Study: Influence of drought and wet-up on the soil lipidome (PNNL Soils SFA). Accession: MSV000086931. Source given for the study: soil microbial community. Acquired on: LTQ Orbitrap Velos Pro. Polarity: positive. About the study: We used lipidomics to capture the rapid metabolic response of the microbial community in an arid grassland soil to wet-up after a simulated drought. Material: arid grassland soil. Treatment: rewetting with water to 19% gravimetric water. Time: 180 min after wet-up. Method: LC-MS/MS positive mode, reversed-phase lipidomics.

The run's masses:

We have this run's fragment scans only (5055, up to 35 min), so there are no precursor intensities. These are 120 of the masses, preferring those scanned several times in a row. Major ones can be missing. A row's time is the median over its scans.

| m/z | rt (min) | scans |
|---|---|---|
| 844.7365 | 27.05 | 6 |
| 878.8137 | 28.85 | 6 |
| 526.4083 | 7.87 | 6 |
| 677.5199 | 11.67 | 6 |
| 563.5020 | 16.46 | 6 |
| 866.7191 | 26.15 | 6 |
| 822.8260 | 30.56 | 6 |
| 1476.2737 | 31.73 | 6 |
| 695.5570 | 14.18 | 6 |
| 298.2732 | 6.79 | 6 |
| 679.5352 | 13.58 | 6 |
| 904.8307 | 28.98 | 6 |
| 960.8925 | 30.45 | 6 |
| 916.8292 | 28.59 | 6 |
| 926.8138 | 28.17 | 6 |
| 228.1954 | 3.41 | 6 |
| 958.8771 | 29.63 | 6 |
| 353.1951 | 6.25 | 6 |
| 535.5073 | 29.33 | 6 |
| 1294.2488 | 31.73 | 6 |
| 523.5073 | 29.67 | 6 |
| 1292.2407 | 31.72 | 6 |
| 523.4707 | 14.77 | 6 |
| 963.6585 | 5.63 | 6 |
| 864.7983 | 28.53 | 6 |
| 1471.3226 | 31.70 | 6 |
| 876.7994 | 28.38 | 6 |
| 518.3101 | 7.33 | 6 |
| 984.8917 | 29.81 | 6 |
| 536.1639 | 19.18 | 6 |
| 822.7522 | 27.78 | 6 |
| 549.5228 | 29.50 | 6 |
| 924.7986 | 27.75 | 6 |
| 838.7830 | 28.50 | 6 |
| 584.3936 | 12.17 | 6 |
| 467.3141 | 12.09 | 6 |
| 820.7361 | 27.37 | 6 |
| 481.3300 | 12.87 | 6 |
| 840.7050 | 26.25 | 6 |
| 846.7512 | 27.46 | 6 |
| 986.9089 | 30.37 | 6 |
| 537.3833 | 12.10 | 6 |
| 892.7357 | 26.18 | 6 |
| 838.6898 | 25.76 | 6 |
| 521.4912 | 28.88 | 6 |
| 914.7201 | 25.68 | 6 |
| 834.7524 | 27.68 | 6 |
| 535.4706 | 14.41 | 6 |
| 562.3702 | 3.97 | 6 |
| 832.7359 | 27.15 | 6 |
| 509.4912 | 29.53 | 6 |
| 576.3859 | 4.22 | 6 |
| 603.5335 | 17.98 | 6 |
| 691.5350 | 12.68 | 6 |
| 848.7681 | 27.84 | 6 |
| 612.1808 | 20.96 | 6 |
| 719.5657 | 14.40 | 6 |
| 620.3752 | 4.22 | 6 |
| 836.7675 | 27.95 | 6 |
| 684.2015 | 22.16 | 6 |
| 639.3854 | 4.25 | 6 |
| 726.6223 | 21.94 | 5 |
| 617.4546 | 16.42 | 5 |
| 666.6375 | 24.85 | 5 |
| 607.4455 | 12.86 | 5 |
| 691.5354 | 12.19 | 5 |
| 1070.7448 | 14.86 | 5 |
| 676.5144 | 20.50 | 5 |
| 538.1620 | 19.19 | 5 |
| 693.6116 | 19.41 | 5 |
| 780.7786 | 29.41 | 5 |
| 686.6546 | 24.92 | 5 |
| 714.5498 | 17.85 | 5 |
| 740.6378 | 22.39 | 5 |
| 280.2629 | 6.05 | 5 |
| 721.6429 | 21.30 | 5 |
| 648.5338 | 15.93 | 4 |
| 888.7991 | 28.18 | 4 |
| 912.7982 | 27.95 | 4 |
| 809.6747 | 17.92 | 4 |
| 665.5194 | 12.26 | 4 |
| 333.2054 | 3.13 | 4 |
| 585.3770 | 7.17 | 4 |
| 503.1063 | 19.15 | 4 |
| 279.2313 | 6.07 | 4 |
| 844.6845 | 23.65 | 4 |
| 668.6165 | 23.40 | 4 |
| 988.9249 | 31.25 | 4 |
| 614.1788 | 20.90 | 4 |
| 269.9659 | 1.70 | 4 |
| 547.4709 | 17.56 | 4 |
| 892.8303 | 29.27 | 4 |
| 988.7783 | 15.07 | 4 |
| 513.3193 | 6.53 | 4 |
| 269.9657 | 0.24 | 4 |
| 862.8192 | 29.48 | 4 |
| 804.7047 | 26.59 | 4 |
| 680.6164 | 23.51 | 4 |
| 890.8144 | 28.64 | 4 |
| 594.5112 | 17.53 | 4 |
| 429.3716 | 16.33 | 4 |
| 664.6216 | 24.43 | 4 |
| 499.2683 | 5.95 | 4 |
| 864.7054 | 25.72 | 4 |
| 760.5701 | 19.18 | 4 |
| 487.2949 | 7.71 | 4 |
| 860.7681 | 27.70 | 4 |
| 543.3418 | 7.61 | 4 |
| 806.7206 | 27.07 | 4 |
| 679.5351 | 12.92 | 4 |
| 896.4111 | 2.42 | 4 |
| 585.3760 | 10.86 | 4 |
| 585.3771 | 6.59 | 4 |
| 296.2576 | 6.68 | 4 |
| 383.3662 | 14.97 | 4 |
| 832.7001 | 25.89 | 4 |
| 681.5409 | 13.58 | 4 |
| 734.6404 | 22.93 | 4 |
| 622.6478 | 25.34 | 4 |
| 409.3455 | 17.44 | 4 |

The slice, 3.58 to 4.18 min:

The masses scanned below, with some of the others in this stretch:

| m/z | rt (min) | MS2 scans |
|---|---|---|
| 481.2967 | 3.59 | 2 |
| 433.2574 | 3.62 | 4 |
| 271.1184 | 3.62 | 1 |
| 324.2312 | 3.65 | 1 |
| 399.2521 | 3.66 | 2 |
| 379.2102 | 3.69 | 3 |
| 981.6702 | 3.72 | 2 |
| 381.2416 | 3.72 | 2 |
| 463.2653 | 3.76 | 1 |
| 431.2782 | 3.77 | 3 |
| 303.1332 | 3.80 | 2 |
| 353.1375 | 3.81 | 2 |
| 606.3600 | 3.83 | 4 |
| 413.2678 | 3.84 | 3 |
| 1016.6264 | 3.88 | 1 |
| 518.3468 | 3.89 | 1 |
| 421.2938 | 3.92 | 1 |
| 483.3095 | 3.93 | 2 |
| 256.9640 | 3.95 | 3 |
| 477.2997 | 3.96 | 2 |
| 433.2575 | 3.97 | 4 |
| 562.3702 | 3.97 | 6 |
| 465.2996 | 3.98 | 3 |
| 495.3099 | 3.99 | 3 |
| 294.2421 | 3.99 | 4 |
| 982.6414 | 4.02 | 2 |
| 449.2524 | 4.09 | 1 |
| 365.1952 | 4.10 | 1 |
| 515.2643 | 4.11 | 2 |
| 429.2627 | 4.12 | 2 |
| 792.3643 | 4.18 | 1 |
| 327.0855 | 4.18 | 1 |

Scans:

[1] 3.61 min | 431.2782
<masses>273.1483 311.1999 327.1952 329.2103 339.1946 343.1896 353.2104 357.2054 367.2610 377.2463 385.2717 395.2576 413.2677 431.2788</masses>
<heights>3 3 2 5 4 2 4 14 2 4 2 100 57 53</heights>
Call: Ion formula C26H39O5+; adduct and structure open.
Assigned peaks: 431.2788 precursor; 413.2677 C26H37O4+ (H2O lost); 395.2576 C26H35O3+ (2 H2O lost); 377.2463 C26H33O2+ (3 H2O lost); 357.2054 C22H29O4+ (C4H10O lost); 353.2104 C23H29O3+; 329.2103 C21H29O3+

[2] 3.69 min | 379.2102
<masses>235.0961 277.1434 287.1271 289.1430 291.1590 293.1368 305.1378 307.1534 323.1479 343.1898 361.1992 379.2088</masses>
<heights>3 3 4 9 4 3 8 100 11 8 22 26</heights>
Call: Ion formula C21H31O6+; adduct and structure open.
Assigned peaks: 379.2088 precursor; 361.1992 C21H29O5+ (H2O lost); 343.1898 C21H27O4+ (2 H2O lost); 323.1479 C17H23O6+ (C4H8 lost); 307.1534 C17H23O5+ (C4H8O lost); 305.1378 C17H21O5+ (C4H10O lost); 291.1590 C17H23O4+ (C4H8O2 lost); 289.1430 C17H21O4+ (C4H10O2 lost)

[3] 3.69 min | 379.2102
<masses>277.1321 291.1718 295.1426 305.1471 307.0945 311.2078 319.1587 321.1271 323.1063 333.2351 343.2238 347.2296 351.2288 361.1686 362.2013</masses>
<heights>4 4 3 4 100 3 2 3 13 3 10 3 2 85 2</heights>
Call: Ion formula C21H31O6+; adduct and structure open. A better scan would help confirm this. Much of the strong signal is not assigned to this ion.

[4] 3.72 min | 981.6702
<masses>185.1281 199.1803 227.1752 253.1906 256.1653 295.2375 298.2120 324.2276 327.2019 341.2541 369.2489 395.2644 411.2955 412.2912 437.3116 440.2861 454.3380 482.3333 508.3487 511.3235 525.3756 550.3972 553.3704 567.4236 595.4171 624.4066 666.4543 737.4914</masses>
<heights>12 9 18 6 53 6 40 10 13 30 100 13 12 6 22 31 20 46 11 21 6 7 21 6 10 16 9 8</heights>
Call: Best ion formula, uncertain: C48H89N10O11+.
Assigned peaks: 341.2541 C17H33N4O3+; 324.2276 C17H30N3O3+; 298.2120 C15H28N3O3+; 295.2375 C17H31N2O2+; 256.1653 C12H22N3O3+; 253.1906 C14H25N2O2+; 227.1752 C12H23N2O2+; 199.1803 C11H23N2O+; 185.1281 C9H17N2O2+

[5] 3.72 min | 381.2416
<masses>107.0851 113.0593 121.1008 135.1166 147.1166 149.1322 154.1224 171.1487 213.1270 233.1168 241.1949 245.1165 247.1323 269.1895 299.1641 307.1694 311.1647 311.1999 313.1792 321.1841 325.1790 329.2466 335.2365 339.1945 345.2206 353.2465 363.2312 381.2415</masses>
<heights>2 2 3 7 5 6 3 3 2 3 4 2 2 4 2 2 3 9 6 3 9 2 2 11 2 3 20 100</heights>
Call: Ion formula C25H33O3+; adduct and structure open.
Assigned peaks: 381.2415 precursor; 363.2312 C25H31O2+ (H2O lost); 353.2465 C24H33O2+ (CO lost); 345.2206 C25H29O+ (2 H2O lost); 339.1945 C22H27O3+ (C3H6 lost); 335.2365 C24H31O+ (CH2O2 lost); 325.1790 C21H25O3+ (C4H8 lost); 321.1841 C22H25O2+ (C3H8O lost); 313.1792 C20H25O3+ (C5H8 lost); 311.1999 C21H27O2+ (C4H6O lost); 307.1694 C21H23O2+ (C4H10O lost); 299.1641 C19H23O3+ (C6H10 lost); 269.1895 C19H25O+; 247.1323 C15H19O3+; 245.1165 C15H17O3+; 241.1949 C18H25+; 233.1168 C14H17O3+; 213.1270 C15H17O+; 149.1322 C11H17+; 147.1166 C11H15+; 135.1166 C10H15+; 121.1008 C9H13+; 113.0593 C6H9O2+; 107.0851 C8H11+

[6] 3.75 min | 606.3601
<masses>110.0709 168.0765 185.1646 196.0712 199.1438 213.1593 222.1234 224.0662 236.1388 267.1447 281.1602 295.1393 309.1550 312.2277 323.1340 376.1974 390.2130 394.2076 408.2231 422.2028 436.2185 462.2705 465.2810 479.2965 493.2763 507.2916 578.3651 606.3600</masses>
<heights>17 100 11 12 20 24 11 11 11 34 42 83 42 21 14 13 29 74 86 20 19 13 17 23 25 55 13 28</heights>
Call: Neutral losses: CO to 578.3651. Low-mass fragments fit 168.0765 C7H10N3O2+, 110.0709 C5H8N3+. No formula scored well. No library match.

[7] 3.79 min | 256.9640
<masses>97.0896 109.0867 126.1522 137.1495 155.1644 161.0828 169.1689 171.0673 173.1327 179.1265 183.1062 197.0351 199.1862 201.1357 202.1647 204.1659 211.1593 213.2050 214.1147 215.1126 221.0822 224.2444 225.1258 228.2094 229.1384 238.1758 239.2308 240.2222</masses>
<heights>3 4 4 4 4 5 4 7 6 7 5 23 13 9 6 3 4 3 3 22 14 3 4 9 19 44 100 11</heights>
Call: Reads as inorganic or metal-containing ion. A better scan would help confirm this.

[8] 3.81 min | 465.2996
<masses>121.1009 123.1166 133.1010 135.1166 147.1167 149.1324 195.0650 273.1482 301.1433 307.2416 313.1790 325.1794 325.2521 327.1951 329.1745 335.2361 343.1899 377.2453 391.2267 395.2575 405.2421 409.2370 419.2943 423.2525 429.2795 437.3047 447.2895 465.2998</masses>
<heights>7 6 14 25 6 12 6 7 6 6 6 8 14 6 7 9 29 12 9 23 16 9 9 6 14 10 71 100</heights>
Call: Ion formula C30H41O4+; adduct and structure open.
Assigned peaks: 465.2998 precursor; 447.2895 C30H39O3+ (H2O lost); 437.3047 C29H41O3+ (CO lost); 423.2525 C27H35O4+ (C3H6 lost); 419.2943 C29H39O2+ (CH2O2 lost); 409.2370 C26H33O4+ (C4H8 lost); 405.2421 C27H33O3+ (C3H8O lost); 395.2575 C26H35O3+ (C4H6O lost); 391.2267 C26H31O3+ (C4H10O lost); 377.2453 C26H33O2+ (C4H8O2 lost); 343.1899 C21H27O4+; 335.2361 C24H31O+; 329.1745 C20H25O4+; 327.1951 C21H27O3+; 325.2521 C23H33O+; 325.1794 C21H25O3+; 313.1790 C20H25O3+; 307.2416 C23H31+; 301.1433 C18H21O4+; 273.1482 C17H21O3+; 195.0650 C10H11O4+; 149.1324 C11H17+; 147.1167 C11H15+; 135.1166 C10H15+; 133.1010 C10H13+; 123.1166 C9H15+; 121.1009 C9H13+

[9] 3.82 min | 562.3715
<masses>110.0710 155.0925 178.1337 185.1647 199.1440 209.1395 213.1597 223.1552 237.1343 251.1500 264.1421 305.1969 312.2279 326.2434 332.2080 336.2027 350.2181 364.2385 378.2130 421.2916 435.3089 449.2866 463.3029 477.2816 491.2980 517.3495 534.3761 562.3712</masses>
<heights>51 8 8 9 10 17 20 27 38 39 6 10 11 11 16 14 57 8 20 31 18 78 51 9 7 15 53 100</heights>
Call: Likely formula C28H47N7O5 ([M+H]+, ion C28H48N7O5+). Class: Carboxylic acids and derivatives.
Assigned peaks: 562.3712 precursor; 534.3761 C27H48N7O4+ (CO lost); 517.3495 C27H45N6O4+ (CH3NO lost); 491.2980 C24H39N6O5+ (C4H9N lost); 477.2816 C23H37N6O5+ (C5H11N lost); 449.2866 C22H37N6O4+; 421.2916 C21H37N6O3+; 378.2130 C18H28N5O4+; 350.2181 C17H28N5O3+; 336.2027 C16H26N5O3+; 332.2080 C17H26N5O2+; 326.2434 C17H32N3O3+; 312.2279 C16H30N3O3+; 305.1969 C16H25N4O2+; 251.1500 C12H19N4O2+; 237.1343 C11H17N4O2+; 223.1552 C11H19N4O+; 213.1597 C11H21N2O2+; 209.1395 C10H17N4O+; 199.1440 C10H19N2O2+; 185.1647 C10H21N2O+; 178.1337 C10H16N3+; 155.0925 C6H11N4O+; 110.0710 C5H8N3+

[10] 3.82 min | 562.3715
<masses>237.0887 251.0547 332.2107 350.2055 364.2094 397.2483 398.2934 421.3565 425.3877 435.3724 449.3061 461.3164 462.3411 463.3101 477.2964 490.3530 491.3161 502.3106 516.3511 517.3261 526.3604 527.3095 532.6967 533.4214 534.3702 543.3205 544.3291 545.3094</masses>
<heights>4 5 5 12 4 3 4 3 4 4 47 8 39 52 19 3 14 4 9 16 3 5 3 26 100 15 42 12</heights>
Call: Best ion formula, uncertain: C28H48N7O5+. A better scan would help confirm this.

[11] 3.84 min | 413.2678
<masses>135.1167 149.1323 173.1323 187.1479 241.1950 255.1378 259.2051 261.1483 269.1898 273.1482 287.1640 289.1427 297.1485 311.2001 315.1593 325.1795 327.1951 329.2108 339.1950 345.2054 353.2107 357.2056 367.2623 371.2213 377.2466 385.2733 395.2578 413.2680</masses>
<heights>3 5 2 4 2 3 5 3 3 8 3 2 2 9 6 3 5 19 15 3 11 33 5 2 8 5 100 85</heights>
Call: Ion formula C26H37O4+; adduct and structure open.
Assigned peaks: 413.2680 precursor; 395.2578 C26H35O3+ (H2O lost); 385.2733 C25H37O3+ (CO lost); 377.2466 C26H33O2+ (2 H2O lost); 367.2623 C25H35O2+ (CH2O2 lost); 357.2056 C22H29O4+ (C4H8 lost); 353.2107 C23H29O3+ (C3H8O lost); 339.1950 C22H27O3+ (C4H10O lost); 329.2108 C21H29O3+ (C5H8O lost); 327.1951 C21H27O3+ (C5H10O lost); 315.1593 C19H23O4+ (C7H14 lost); 311.2001 C21H27O2+; 273.1482 C17H21O3+; 259.2051 C18H27O+; 149.1323 C11H17+

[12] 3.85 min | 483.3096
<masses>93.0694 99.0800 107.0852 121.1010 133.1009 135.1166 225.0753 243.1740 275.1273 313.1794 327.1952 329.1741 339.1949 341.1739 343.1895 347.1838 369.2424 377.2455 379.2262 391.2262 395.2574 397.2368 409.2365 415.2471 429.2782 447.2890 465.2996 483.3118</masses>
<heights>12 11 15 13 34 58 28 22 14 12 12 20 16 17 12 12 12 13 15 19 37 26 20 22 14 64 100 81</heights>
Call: Ion formula C30H43O5+; adduct and structure open.
Assigned peaks: 483.3118 precursor; 465.2996 C30H41O4+ (H2O lost); 447.2890 C30H39O3+ (2 H2O lost); 429.2782 C30H37O2+ (3 H2O lost); 415.2471 C25H35O5+ (C5H8 lost); 409.2365 C26H33O4+ (C4H10O lost); 397.2368 C25H33O4+ (C5H10O lost); 395.2574 C26H35O3+ (C4H8O2 lost); 379.2262 C25H31O3+; 377.2455 C26H33O2+; 369.2424 C24H33O3+; 347.1838 C20H27O5+; 343.1895 C21H27O4+; 341.1739 C21H25O4+; 339.1949 C22H27O3+; 329.1741 C20H25O4+; 327.1952 C21H27O3+; 313.1794 C20H25O3+; 275.1273 C16H19O4+; 243.1740 C17H23O+; 225.0753 C11H13O5+; 135.1166 C10H15+; 133.1009 C10H13+; 121.1010 C9H13+; 107.0852 C8H11+; 99.0800 C6H11O+; 93.0694 C7H9+

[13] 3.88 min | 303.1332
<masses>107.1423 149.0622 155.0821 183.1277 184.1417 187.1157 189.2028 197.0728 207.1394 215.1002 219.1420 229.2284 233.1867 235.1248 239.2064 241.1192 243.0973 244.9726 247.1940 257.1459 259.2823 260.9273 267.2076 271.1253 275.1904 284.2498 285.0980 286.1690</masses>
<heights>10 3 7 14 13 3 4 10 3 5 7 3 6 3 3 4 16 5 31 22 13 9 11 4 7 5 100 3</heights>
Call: Best ion formula, uncertain: C16H19N2O4+. A better scan would help confirm this. Much of the strong signal is not assigned to this ion.

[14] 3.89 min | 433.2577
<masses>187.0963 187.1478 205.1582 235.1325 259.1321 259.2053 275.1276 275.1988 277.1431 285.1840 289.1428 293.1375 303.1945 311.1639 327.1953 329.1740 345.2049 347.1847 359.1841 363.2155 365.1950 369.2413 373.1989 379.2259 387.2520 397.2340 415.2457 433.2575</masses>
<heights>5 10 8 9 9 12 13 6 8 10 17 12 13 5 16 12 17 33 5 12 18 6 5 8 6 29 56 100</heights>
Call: Likely formula C25H36O6 ([M+H]+, ion C25H37O6+).
Ranked candidates for C25H36O6 [M+H]+: 0.23 Colupdox a, CC(C)=CCC12CC(C(C)(C)O)OC1=C(CC1OC1(C)C)C(O)=C(C(=O)C(C)C)C2=O; 0.77 not listed
Assigned peaks: 433.2575 precursor; 415.2457 C25H35O5+ (H2O lost); 387.2520 C24H35O4+ (CH2O2 lost); 379.2259 C25H31O3+ (3 H2O lost); 373.1989 C22H29O5+ (C3H8O lost); 369.2413 C24H33O3+ (CH2O2 + H2O lost); 365.1950 C20H29O6+ (C5H8 lost); 363.2155 C21H31O5+ (C4H6O lost); 359.1841 C21H27O5+ (C4H10O lost); 347.1847 C20H27O5+ (C5H10O lost); 345.2049 C21H29O4+ (C4H8O2 lost); 329.1740 C20H25O4+; 327.1953 C21H27O3+; 303.1945 C19H27O3+; 293.1375 C16H21O5+; 289.1428 C17H21O4+; 285.1840 C19H25O2+; 277.1431 C16H21O4+; 275.1988 C18H27O2+; 275.1276 C16H19O4+; 259.2053 C18H27O+; 259.1321 C16H19O3+; 235.1325 C14H19O3+; 205.1582 C14H21O+; 187.1478 C14H19+; 187.0963 C9H15O4+

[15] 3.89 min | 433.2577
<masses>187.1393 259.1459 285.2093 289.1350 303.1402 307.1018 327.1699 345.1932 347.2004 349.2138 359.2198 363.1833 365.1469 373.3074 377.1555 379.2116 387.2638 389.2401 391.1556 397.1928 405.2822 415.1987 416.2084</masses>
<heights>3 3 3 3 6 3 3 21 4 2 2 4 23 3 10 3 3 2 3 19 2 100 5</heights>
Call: Ion formula C25H37O6+; adduct and structure open. A better scan would help confirm this. Much of the strong signal is not assigned to this ion.

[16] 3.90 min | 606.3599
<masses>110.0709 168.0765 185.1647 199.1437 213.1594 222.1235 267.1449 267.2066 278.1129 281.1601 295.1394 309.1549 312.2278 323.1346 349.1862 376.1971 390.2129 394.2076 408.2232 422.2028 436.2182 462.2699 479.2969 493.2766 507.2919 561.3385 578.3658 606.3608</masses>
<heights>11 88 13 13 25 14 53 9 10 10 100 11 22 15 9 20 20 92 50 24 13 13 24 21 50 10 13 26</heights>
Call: Neutral losses: CO to 578.3658, CH3NO to 561.3385. Low-mass fragments fit 168.0765 C7H10N3O2+, 110.0709 C5H8N3+. No formula scored well. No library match.

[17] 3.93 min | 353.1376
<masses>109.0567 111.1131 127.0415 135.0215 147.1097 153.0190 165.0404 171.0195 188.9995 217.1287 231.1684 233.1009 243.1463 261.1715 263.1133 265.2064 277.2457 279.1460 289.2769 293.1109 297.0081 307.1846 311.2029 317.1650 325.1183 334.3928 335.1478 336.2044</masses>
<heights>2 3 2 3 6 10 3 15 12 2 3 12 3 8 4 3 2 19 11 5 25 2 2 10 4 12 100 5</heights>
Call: Ion formula C21H21O5+; adduct and structure open. A better scan would help confirm this. Much of the strong signal is not assigned to this ion.

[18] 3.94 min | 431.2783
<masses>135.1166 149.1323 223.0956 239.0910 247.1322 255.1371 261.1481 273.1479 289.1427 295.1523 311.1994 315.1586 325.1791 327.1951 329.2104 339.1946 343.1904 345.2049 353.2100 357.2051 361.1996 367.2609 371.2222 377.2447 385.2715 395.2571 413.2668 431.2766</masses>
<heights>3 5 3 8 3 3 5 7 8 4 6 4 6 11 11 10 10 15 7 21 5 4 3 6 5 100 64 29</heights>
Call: Ion formula C26H39O5+; adduct and structure open.
Assigned peaks: 431.2766 precursor; 413.2668 C26H37O4+ (H2O lost); 395.2571 C26H35O3+ (2 H2O lost); 385.2715 C25H37O3+ (CH2O2 lost); 361.1996 C21H29O5+ (C5H10 lost); 357.2051 C22H29O4+ (C4H10O lost); 353.2100 C23H29O3+; 345.2049 C21H29O4+ (C5H10O lost); 343.1904 C21H27O4+ (C5H12O lost); 329.2104 C21H29O3+; 327.1951 C21H27O3+; 311.1994 C21H27O2+; 295.1523 C16H23O5+; 289.1427 C17H21O4+; 273.1479 C17H21O3+; 261.1481 C16H21O3+; 239.0910 C12H15O5+; 149.1323 C11H17+

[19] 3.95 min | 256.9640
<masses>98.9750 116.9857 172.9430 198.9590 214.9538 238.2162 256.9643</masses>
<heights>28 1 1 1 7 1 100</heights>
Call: Reads as inorganic or metal-containing ion.

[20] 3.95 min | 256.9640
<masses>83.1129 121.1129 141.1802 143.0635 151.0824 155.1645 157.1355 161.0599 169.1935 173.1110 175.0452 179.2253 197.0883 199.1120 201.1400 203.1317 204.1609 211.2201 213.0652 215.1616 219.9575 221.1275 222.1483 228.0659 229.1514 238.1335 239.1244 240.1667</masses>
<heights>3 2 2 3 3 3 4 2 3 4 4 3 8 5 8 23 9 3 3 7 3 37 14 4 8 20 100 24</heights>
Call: Reads as inorganic or metal-containing ion. A better scan would help confirm this.

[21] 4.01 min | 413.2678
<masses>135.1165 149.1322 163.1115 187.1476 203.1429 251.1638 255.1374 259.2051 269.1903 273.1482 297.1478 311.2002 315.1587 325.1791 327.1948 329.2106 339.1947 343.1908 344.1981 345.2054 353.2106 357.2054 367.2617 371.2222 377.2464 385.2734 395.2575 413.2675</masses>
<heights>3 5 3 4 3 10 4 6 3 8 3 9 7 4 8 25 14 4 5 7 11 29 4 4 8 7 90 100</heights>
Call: Ion formula C26H37O4+; adduct and structure open.
Assigned peaks: 413.2675 precursor; 395.2575 C26H35O3+ (H2O lost); 385.2734 C25H37O3+ (CO lost); 377.2464 C26H33O2+ (2 H2O lost); 367.2617 C25H35O2+ (CH2O2 lost); 357.2054 C22H29O4+ (C4H8 lost); 353.2106 C23H29O3+ (C3H8O lost); 345.2054 C21H29O4+ (C5H8 lost); 339.1947 C22H27O3+ (C4H10O lost); 329.2106 C21H29O3+ (C5H8O lost); 327.1948 C21H27O3+ (C5H10O lost); 325.1791 C21H25O3+ (C5H12O lost); 315.1587 C19H23O4+ (C7H14 lost); 311.2002 C21H27O2+; 273.1482 C17H21O3+; 259.2051 C18H27O+; 251.1638 C15H23O3+; 187.1476 C14H19+; 149.1322 C11H17+

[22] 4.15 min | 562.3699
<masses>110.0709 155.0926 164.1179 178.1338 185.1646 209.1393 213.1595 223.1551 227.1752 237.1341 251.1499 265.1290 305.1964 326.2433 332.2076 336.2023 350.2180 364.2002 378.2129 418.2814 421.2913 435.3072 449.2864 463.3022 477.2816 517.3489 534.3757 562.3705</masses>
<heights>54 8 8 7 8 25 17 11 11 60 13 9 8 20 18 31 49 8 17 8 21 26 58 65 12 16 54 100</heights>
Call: Likely formula C28H47N7O5 ([M+H]+, ion C28H48N7O5+). Class: Carboxylic acids and derivatives.
Assigned peaks: 562.3705 precursor; 534.3757 C27H48N7O4+ (CO lost); 517.3489 C27H45N6O4+ (CH3NO lost); 477.2816 C23H37N6O5+ (C5H11N lost); 463.3022 C23H39N6O4+ (C5H9NO lost); 449.2864 C22H37N6O4+; 435.3072 C22H39N6O3+; 421.2913 C21H37N6O3+; 378.2129 C18H28N5O4+; 350.2180 C17H28N5O3+; 336.2023 C16H26N5O3+; 332.2076 C17H26N5O2+; 326.2433 C17H32N3O3+; 305.1964 C16H25N4O2+; 265.1290 C12H17N4O3+; 251.1499 C12H19N4O2+; 237.1341 C11H17N4O2+; 227.1752 C12H23N2O2+; 223.1551 C11H19N4O+; 213.1595 C11H21N2O2+; 209.1393 C10H17N4O+; 185.1646 C10H21N2O+; 178.1338 C10H16N3+; 164.1179 C9H14N3+; 155.0926 C6H11N4O+; 110.0709 C5H8N3+

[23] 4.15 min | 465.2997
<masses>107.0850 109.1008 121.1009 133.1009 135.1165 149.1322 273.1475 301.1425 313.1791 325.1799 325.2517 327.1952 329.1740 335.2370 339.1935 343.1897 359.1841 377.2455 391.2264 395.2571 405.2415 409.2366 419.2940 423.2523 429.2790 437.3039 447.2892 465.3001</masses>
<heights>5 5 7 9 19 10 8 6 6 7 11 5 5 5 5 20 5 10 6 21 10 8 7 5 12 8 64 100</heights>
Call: Ion formula C30H41O4+; adduct and structure open.
Assigned peaks: 465.3001 precursor; 447.2892 C30H39O3+ (H2O lost); 437.3039 C29H41O3+ (CO lost); 429.2790 C30H37O2+ (2 H2O lost); 423.2523 C27H35O4+ (C3H6 lost); 419.2940 C29H39O2+ (CH2O2 lost); 409.2366 C26H33O4+ (C4H8 lost); 405.2415 C27H33O3+ (C3H8O lost); 395.2571 C26H35O3+ (C4H6O lost); 391.2264 C26H31O3+ (C4H10O lost); 377.2455 C26H33O2+ (C4H8O2 lost); 343.1897 C21H27O4+; 339.1935 C22H27O3+; 335.2370 C24H31O+; 329.1740 C20H25O4+; 327.1952 C21H27O3+; 325.2517 C23H33O+; 325.1799 C21H25O3+; 313.1791 C20H25O3+; 301.1425 C18H21O4+; 273.1475 C17H21O3+; 149.1322 C11H17+; 135.1165 C10H15+; 133.1009 C10H13+; 121.1009 C9H13+; 109.1008 C8H13+; 107.0850 C8H11+

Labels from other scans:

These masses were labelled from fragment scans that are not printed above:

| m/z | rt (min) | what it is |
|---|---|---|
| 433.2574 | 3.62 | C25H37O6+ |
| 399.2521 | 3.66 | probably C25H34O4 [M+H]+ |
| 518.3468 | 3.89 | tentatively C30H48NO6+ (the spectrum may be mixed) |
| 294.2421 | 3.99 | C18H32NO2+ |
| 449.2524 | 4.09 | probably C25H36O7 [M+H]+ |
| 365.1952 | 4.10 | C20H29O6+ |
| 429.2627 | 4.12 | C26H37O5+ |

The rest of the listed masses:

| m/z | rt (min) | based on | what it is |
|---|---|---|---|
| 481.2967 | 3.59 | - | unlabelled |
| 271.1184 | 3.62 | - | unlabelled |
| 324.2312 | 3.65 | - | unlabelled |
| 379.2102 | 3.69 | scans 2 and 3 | C21H31O6+ |
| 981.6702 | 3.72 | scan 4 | tentatively C48H89N10O11+ |
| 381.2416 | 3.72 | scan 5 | C25H33O3+ |
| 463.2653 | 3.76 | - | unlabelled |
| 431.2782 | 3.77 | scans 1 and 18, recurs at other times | C26H39O5+ (perhaps background, or a peak's tail) |
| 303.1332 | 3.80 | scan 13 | tentatively C16H19N2O4+ (the spectrum may be mixed) |
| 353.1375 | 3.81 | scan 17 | probably C21H21O5+ (the spectrum may be mixed) |
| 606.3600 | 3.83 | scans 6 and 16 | unlabelled |
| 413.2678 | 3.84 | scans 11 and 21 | C26H37O4+ |
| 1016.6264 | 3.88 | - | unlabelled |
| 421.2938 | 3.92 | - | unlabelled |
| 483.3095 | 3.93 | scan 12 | C30H43O5+ |
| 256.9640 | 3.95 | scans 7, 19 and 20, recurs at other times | probably an inorganic or metal-containing ion (perhaps background, or a peak's tail) |
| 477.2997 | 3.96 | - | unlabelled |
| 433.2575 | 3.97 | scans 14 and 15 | probably C25H36O6 [M+H]+ |
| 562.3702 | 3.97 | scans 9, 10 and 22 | probably C28H47N7O5 [M+H]+ |
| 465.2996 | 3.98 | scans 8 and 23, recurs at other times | C30H41O4+ (perhaps background, or a peak's tail) |
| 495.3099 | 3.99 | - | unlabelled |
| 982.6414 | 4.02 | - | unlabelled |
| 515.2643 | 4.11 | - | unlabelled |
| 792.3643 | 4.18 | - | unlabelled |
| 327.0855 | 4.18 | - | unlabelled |